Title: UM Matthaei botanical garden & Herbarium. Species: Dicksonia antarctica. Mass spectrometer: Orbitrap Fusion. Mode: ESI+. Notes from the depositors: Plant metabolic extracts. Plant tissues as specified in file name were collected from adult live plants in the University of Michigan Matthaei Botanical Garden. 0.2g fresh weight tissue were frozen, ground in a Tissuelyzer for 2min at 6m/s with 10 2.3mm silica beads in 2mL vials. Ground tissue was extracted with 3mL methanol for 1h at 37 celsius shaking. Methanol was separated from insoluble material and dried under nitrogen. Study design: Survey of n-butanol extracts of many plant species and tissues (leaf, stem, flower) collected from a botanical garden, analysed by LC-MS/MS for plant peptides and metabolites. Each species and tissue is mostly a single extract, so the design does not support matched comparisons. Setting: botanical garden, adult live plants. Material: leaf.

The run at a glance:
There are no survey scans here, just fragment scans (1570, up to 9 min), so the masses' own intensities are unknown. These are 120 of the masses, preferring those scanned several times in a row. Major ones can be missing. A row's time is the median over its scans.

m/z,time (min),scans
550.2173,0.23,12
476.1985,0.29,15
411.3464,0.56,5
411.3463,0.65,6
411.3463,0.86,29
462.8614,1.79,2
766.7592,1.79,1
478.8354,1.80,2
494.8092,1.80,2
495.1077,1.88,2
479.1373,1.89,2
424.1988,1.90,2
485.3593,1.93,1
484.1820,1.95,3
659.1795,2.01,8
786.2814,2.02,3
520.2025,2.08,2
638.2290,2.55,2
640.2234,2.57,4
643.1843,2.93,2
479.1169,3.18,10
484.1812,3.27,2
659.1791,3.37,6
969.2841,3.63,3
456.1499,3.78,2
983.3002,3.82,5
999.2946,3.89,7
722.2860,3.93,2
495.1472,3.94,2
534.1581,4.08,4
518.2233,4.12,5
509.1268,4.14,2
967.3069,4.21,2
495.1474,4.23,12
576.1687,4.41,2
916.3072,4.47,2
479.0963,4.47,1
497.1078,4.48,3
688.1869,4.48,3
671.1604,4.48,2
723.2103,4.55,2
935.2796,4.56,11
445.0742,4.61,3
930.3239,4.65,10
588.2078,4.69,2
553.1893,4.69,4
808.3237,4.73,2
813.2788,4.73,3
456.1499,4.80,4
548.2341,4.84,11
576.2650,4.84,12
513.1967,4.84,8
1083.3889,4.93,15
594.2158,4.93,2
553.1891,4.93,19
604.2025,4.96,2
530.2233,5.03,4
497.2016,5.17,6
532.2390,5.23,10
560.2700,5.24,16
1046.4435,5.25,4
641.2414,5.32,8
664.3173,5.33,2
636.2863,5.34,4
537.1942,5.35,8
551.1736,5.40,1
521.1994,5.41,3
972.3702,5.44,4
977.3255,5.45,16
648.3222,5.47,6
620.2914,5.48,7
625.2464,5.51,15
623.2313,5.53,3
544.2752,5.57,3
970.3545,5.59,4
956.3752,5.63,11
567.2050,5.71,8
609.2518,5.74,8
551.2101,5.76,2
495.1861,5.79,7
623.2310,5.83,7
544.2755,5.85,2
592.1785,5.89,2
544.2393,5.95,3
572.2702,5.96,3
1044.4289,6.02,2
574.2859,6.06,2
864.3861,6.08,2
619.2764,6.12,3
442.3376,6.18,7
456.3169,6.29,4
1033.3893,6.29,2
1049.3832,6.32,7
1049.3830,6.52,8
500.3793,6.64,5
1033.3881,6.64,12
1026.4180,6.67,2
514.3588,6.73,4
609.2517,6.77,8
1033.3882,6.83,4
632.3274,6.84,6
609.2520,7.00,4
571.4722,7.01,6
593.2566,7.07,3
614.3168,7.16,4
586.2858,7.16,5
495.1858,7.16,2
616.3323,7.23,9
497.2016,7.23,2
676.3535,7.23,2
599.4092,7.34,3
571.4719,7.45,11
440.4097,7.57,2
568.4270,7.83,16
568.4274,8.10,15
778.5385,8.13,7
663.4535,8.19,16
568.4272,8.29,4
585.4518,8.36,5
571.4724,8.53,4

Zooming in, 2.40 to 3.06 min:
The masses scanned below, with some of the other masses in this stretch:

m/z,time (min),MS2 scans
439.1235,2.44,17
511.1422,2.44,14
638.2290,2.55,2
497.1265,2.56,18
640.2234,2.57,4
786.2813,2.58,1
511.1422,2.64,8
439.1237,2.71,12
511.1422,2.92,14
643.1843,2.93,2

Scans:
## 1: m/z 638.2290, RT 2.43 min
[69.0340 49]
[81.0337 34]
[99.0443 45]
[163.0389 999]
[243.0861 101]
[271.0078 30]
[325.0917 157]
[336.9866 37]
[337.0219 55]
Ion C26H40NO17+, likely [M+NH4]+ of C26H36O17; structure open.
Peak formulas, by exact mass:
  69.0340: C4H5O+
  99.0443: C5H7O2+
  243.0861: C11H15O6+
  325.0917: C15H17O8+

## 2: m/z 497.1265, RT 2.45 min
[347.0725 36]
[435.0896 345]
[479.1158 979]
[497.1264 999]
Ion C20H26NaO13+, likely [M+Na]+ of C20H26O13; structure open. Another ion of the same compound would help confirm this.
Peak formulas, by exact mass:
  435.0896: C18H20NaO11+ (C2H6O2 lost)
  479.1158: C20H24NaO12+ (H2O lost)
  497.1264: C20H26NaO13+ precursor

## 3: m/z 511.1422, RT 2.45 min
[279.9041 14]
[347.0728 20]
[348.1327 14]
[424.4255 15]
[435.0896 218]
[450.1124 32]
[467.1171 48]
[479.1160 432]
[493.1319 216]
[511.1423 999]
Tentative composition C21H28NaO13+.
Peak formulas, by exact mass:
  347.0728: C15H16NaO8+ (C6H12O5 lost)
  435.0896: C18H20NaO11+ (C3H8O2 lost)
  479.1160: C20H24NaO12+ (CH4O lost)
  493.1319: C21H26NaO12+ (H2O lost)
  511.1423: C21H28NaO13+ precursor

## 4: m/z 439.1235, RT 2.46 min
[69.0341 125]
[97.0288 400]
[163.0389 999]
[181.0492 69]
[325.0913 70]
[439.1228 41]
Ion C20H23O11+, likely [M+H]+ of C20H22O11; structure open.
Possible structures for C20H22O11 [M+H]+ (probability):
  0.14 O=C(C=Cc1ccc(O)c(O)c1)OCC1OC(OCC2=CCOC2=O)C(O)C(O)C1O (in silico)
  0.86 none of these
Peak formulas, by exact mass:
  69.0341: C4H5O+
  97.0288: C5H5O2+
  181.0492: C9H9O4+
  325.0913: C15H17O8+ (C5H6O3 lost)
  439.1228: C20H23O11+ precursor

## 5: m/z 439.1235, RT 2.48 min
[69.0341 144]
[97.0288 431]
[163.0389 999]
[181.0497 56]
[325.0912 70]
Ion C20H23O11+, likely [M+H]+ of C20H22O11; structure open.
Possible structures for C20H22O11 [M+H]+ (probability):
  0.14 O=C(C=Cc1ccc(O)c(O)c1)OCC1OC(OCC2=CCOC2=O)C(O)C(O)C1O (in silico)
  0.86 none of these
Peak formulas, by exact mass:
  69.0341: C4H5O+
  97.0288: C5H5O2+
  181.0497: C9H9O4+
  325.0912: C15H17O8+ (C5H6O3 lost)

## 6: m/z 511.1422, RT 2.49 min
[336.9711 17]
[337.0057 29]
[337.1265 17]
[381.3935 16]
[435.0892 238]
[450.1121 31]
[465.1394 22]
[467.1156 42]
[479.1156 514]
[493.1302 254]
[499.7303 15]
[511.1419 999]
Tentative composition C21H28NaO13+.
Peak formulas, by exact mass:
  337.0057: C10H9O13+ (C11H19Na lost)
  435.0892: C18H20NaO11+ (C3H8O2 lost)
  465.1394: C20H26NaO11+ (CH2O2 lost)
  467.1156: C19H24NaO12+ (C2H4O lost)
  479.1156: C20H24NaO12+ (CH4O lost)
  493.1302: C21H26NaO12+ (H2O lost)
  511.1419: C21H28NaO13+ precursor

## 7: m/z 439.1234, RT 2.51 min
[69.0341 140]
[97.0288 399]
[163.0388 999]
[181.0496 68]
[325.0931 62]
Ion C20H23O11+, likely [M+H]+ of C20H22O11; structure open.
Possible structures for C20H22O11 [M+H]+ (probability):
  0.14 O=C(C=Cc1ccc(O)c(O)c1)OCC1OC(OCC2=CCOC2=O)C(O)C(O)C1O (in silico)
  0.86 none of these
Peak formulas, by exact mass:
  69.0341: C4H5O+
  97.0288: C5H5O2+
  181.0496: C9H9O4+
  325.0931: C15H17O8+ (C5H6O3 lost)

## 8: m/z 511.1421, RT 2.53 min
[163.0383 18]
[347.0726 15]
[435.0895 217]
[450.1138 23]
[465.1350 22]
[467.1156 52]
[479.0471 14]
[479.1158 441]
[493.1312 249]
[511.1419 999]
Tentative composition C21H28NaO13+.
Peak formulas, by exact mass:
  435.0895: C18H20NaO11+ (C3H8O2 lost)
  465.1350: C20H26NaO11+ (CH2O2 lost)
  467.1156: C19H24NaO12+ (C2H4O lost)
  479.1158: C20H24NaO12+ (CH4O lost)
  493.1312: C21H26NaO12+ (H2O lost)
  511.1419: C21H28NaO13+ precursor

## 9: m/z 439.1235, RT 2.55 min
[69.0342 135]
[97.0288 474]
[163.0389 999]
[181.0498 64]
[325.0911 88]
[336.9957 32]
Ion C20H23O11+, likely [M+H]+ of C20H22O11; structure open.
Possible structures for C20H22O11 [M+H]+ (probability):
  0.14 O=C(C=Cc1ccc(O)c(O)c1)OCC1OC(OCC2=CCOC2=O)C(O)C(O)C1O (in silico)
  0.86 none of these
Peak formulas, by exact mass:
  69.0342: C4H5O+
  97.0288: C5H5O2+
  181.0498: C9H9O4+
  325.0911: C15H17O8+ (C5H6O3 lost)

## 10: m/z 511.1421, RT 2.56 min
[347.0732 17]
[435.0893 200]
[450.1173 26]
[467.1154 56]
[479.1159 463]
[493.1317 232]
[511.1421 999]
Tentative composition C21H28NaO13+.
Peak formulas, by exact mass:
  435.0893: C18H20NaO11+ (C3H8O2 lost)
  467.1154: C19H24NaO12+ (C2H4O lost)
  479.1159: C20H24NaO12+ (CH4O lost)
  493.1317: C21H26NaO12+ (H2O lost)
  511.1421: C21H28NaO13+ precursor

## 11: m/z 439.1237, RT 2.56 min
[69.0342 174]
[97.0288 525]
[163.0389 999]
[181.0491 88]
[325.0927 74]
Ion C20H23O11+, likely [M+H]+ of C20H22O11; structure open.
Possible structures for C20H22O11 [M+H]+ (probability):
  0.14 O=C(C=Cc1ccc(O)c(O)c1)OCC1OC(OCC2=CCOC2=O)C(O)C(O)C1O (in silico)
  0.86 none of these
Peak formulas, by exact mass:
  69.0342: C4H5O+
  97.0288: C5H5O2+
  181.0491: C9H9O4+
  325.0927: C15H17O8+ (C5H6O3 lost)

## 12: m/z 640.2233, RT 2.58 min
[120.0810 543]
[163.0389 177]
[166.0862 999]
Precursor ion composition C29H38NO15+; no structure assigned.
Peak formulas, by exact mass:
  166.0862: C9H12NO2+

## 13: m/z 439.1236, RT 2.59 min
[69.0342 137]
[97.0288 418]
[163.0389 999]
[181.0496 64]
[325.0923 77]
Ion C20H23O11+, likely [M+H]+ of C20H22O11; structure open.
Possible structures for C20H22O11 [M+H]+ (probability):
  0.14 O=C(C=Cc1ccc(O)c(O)c1)OCC1OC(OCC2=CCOC2=O)C(O)C(O)C1O (in silico)
  0.86 none of these
Peak formulas, by exact mass:
  69.0342: C4H5O+
  97.0288: C5H5O2+
  181.0496: C9H9O4+
  325.0923: C15H17O8+ (C5H6O3 lost)

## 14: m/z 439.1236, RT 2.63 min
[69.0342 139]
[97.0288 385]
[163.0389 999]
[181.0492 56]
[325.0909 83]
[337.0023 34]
Ion C20H23O11+, likely [M+H]+ of C20H22O11; structure open.
Possible structures for C20H22O11 [M+H]+ (probability):
  0.14 O=C(C=Cc1ccc(O)c(O)c1)OCC1OC(OCC2=CCOC2=O)C(O)C(O)C1O (in silico)
  0.86 none of these
Peak formulas, by exact mass:
  69.0342: C4H5O+
  97.0288: C5H5O2+
  181.0492: C9H9O4+
  325.0909: C15H17O8+ (C5H6O3 lost)

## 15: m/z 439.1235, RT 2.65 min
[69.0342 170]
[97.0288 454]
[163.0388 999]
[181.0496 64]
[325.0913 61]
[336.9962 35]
Ion C20H23O11+, likely [M+H]+ of C20H22O11; structure open.
Possible structures for C20H22O11 [M+H]+ (probability):
  0.14 O=C(C=Cc1ccc(O)c(O)c1)OCC1OC(OCC2=CCOC2=O)C(O)C(O)C1O (in silico)
  0.86 none of these
Peak formulas, by exact mass:
  69.0342: C4H5O+
  97.0288: C5H5O2+
  181.0496: C9H9O4+
  325.0913: C15H17O8+ (C5H6O3 lost)

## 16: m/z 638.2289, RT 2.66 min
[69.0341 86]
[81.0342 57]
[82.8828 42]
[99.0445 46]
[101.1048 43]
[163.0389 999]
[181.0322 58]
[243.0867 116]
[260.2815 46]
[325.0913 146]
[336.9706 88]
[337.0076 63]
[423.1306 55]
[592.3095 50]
Ion C26H40NO17+, likely [M+NH4]+ of C26H36O17; structure open.
Peak formulas, by exact mass:
  69.0341: C4H5O+
  81.0342: C5H5O+
  99.0445: C5H7O2+
  243.0867: C11H15O6+
  325.0913: C15H17O8+

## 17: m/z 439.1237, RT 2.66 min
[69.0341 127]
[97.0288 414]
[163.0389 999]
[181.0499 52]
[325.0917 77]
Ion C20H23O11+, likely [M+H]+ of C20H22O11; structure open.
Possible structures for C20H22O11 [M+H]+ (probability):
  0.14 O=C(C=Cc1ccc(O)c(O)c1)OCC1OC(OCC2=CCOC2=O)C(O)C(O)C1O (in silico)
  0.86 none of these
Peak formulas, by exact mass:
  69.0341: C4H5O+
  97.0288: C5H5O2+
  181.0499: C9H9O4+
  325.0917: C15H17O8+ (C5H6O3 lost)

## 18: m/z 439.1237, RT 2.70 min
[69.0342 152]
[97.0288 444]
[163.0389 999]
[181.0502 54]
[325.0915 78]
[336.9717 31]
Ion C20H23O11+, likely [M+H]+ of C20H22O11; structure open.
Possible structures for C20H22O11 [M+H]+ (probability):
  0.14 O=C(C=Cc1ccc(O)c(O)c1)OCC1OC(OCC2=CCOC2=O)C(O)C(O)C1O (in silico)
  0.86 none of these
Peak formulas, by exact mass:
  69.0342: C4H5O+
  97.0288: C5H5O2+
  181.0502: C9H9O4+
  325.0915: C15H17O8+ (C5H6O3 lost)

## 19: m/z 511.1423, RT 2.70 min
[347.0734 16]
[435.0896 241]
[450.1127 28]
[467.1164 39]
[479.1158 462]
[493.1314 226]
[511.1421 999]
Tentative composition C21H28NaO13+.
Peak formulas, by exact mass:
  435.0896: C18H20NaO11+ (C3H8O2 lost)
  479.1158: C20H24NaO12+ (CH4O lost)
  493.1314: C21H26NaO12+ (H2O lost)
  511.1421: C21H28NaO13+ precursor

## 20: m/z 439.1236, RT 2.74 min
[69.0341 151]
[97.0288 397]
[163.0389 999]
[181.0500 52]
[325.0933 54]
Ion C20H23O11+, likely [M+H]+ of C20H22O11; structure open.
Possible structures for C20H22O11 [M+H]+ (probability):
  0.14 O=C(C=Cc1ccc(O)c(O)c1)OCC1OC(OCC2=CCOC2=O)C(O)C(O)C1O (in silico)
  0.86 none of these
Peak formulas, by exact mass:
  69.0341: C4H5O+
  97.0288: C5H5O2+
  181.0500: C9H9O4+
  325.0933: C15H17O8+ (C5H6O3 lost)

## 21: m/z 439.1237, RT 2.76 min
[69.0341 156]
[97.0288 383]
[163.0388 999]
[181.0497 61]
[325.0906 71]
Ion C20H23O11+, likely [M+H]+ of C20H22O11; structure open.
Possible structures for C20H22O11 [M+H]+ (probability):
  0.14 O=C(C=Cc1ccc(O)c(O)c1)OCC1OC(OCC2=CCOC2=O)C(O)C(O)C1O (in silico)
  0.86 none of these
Peak formulas, by exact mass:
  69.0341: C4H5O+
  97.0288: C5H5O2+
  181.0497: C9H9O4+
  325.0906: C15H17O8+ (C5H6O3 lost)

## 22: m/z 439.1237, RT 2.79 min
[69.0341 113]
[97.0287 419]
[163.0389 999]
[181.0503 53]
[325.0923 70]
Ion C20H23O11+, likely [M+H]+ of C20H22O11; structure open.
Possible structures for C20H22O11 [M+H]+ (probability):
  0.14 O=C(C=Cc1ccc(O)c(O)c1)OCC1OC(OCC2=CCOC2=O)C(O)C(O)C1O (in silico)
  0.86 none of these
Peak formulas, by exact mass:
  69.0341: C4H5O+
  97.0287: C5H5O2+
  181.0503: C9H9O4+
  325.0923: C15H17O8+ (C5H6O3 lost)

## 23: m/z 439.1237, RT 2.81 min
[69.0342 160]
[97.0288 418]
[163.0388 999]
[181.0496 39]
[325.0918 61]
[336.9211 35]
Ion C20H23O11+, likely [M+H]+ of C20H22O11; structure open.
Possible structures for C20H22O11 [M+H]+ (probability):
  0.14 O=C(C=Cc1ccc(O)c(O)c1)OCC1OC(OCC2=CCOC2=O)C(O)C(O)C1O (in silico)
  0.86 none of these
Peak formulas, by exact mass:
  69.0342: C4H5O+
  97.0288: C5H5O2+
  325.0918: C15H17O8+ (C5H6O3 lost)

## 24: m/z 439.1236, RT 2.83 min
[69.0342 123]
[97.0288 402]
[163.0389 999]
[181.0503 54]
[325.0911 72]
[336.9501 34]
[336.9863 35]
Ion C20H23O11+, likely [M+H]+ of C20H22O11; structure open.
Possible structures for C20H22O11 [M+H]+ (probability):
  0.14 O=C(C=Cc1ccc(O)c(O)c1)OCC1OC(OCC2=CCOC2=O)C(O)C(O)C1O (in silico)
  0.86 none of these
Peak formulas, by exact mass:
  69.0342: C4H5O+
  97.0288: C5H5O2+
  181.0503: C9H9O4+
  325.0911: C15H17O8+ (C5H6O3 lost)

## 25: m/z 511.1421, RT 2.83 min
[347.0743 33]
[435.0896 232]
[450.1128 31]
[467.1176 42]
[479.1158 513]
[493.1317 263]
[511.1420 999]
Tentative composition C21H28NaO13+.
Peak formulas, by exact mass:
  347.0743: C15H16NaO8+ (C6H12O5 lost)
  435.0896: C18H20NaO11+ (C3H8O2 lost)
  479.1158: C20H24NaO12+ (CH4O lost)
  493.1317: C21H26NaO12+ (H2O lost)
  511.1420: C21H28NaO13+ precursor

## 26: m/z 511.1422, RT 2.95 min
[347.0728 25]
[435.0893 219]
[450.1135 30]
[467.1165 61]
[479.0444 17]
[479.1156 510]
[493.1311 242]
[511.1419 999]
Tentative composition C21H28NaO13+.
Peak formulas, by exact mass:
  347.0728: C15H16NaO8+ (C6H12O5 lost)
  435.0893: C18H20NaO11+ (C3H8O2 lost)
  479.1156: C20H24NaO12+ (CH4O lost)
  493.1311: C21H26NaO12+ (H2O lost)
  511.1419: C21H28NaO13+ precursor

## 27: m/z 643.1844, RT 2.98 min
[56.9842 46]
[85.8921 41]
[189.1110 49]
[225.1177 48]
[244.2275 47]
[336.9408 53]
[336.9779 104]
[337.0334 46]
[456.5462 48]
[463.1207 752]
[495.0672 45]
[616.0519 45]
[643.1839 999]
Tentative composition C26H36NaO17+. A better scan would help confirm this.
Peak formulas, by exact mass:
  463.1207: C20H24NaO11+ (C6H12O6 lost)
  643.1839: C26H36NaO17+ precursor

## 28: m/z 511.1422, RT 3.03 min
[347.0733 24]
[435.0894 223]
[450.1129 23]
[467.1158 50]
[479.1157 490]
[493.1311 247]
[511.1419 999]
Tentative composition C21H28NaO13+.
Peak formulas, by exact mass:
  347.0733: C15H16NaO8+ (C6H12O5 lost)
  435.0894: C18H20NaO11+ (C3H8O2 lost)
  467.1158: C19H24NaO12+ (C2H4O lost)
  479.1157: C20H24NaO12+ (CH4O lost)
  493.1311: C21H26NaO12+ (H2O lost)
  511.1419: C21H28NaO13+ precursor

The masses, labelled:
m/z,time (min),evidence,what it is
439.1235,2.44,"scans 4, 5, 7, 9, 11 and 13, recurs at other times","probably C20H22O11 [M+H]+ (perhaps background, or a peak's tail)"
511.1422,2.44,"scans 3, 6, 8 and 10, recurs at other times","tentatively C21H28NaO13+ (perhaps background, or a peak's tail)"
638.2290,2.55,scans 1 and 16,probably C26H36O17 [M+NH4]+
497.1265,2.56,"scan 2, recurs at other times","probably C20H26O13 [M+Na]+ (perhaps background, or a peak's tail)"
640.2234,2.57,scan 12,C29H38NO15+
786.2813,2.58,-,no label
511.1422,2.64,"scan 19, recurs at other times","tentatively C21H28NaO13+ (perhaps background, or a peak's tail)"
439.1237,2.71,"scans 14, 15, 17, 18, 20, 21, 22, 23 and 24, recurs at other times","probably C20H22O11 [M+H]+ (perhaps background, or a peak's tail)"
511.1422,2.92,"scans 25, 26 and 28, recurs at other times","tentatively C21H28NaO13+ (perhaps background, or a peak's tail)"
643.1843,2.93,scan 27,tentatively C26H36NaO17+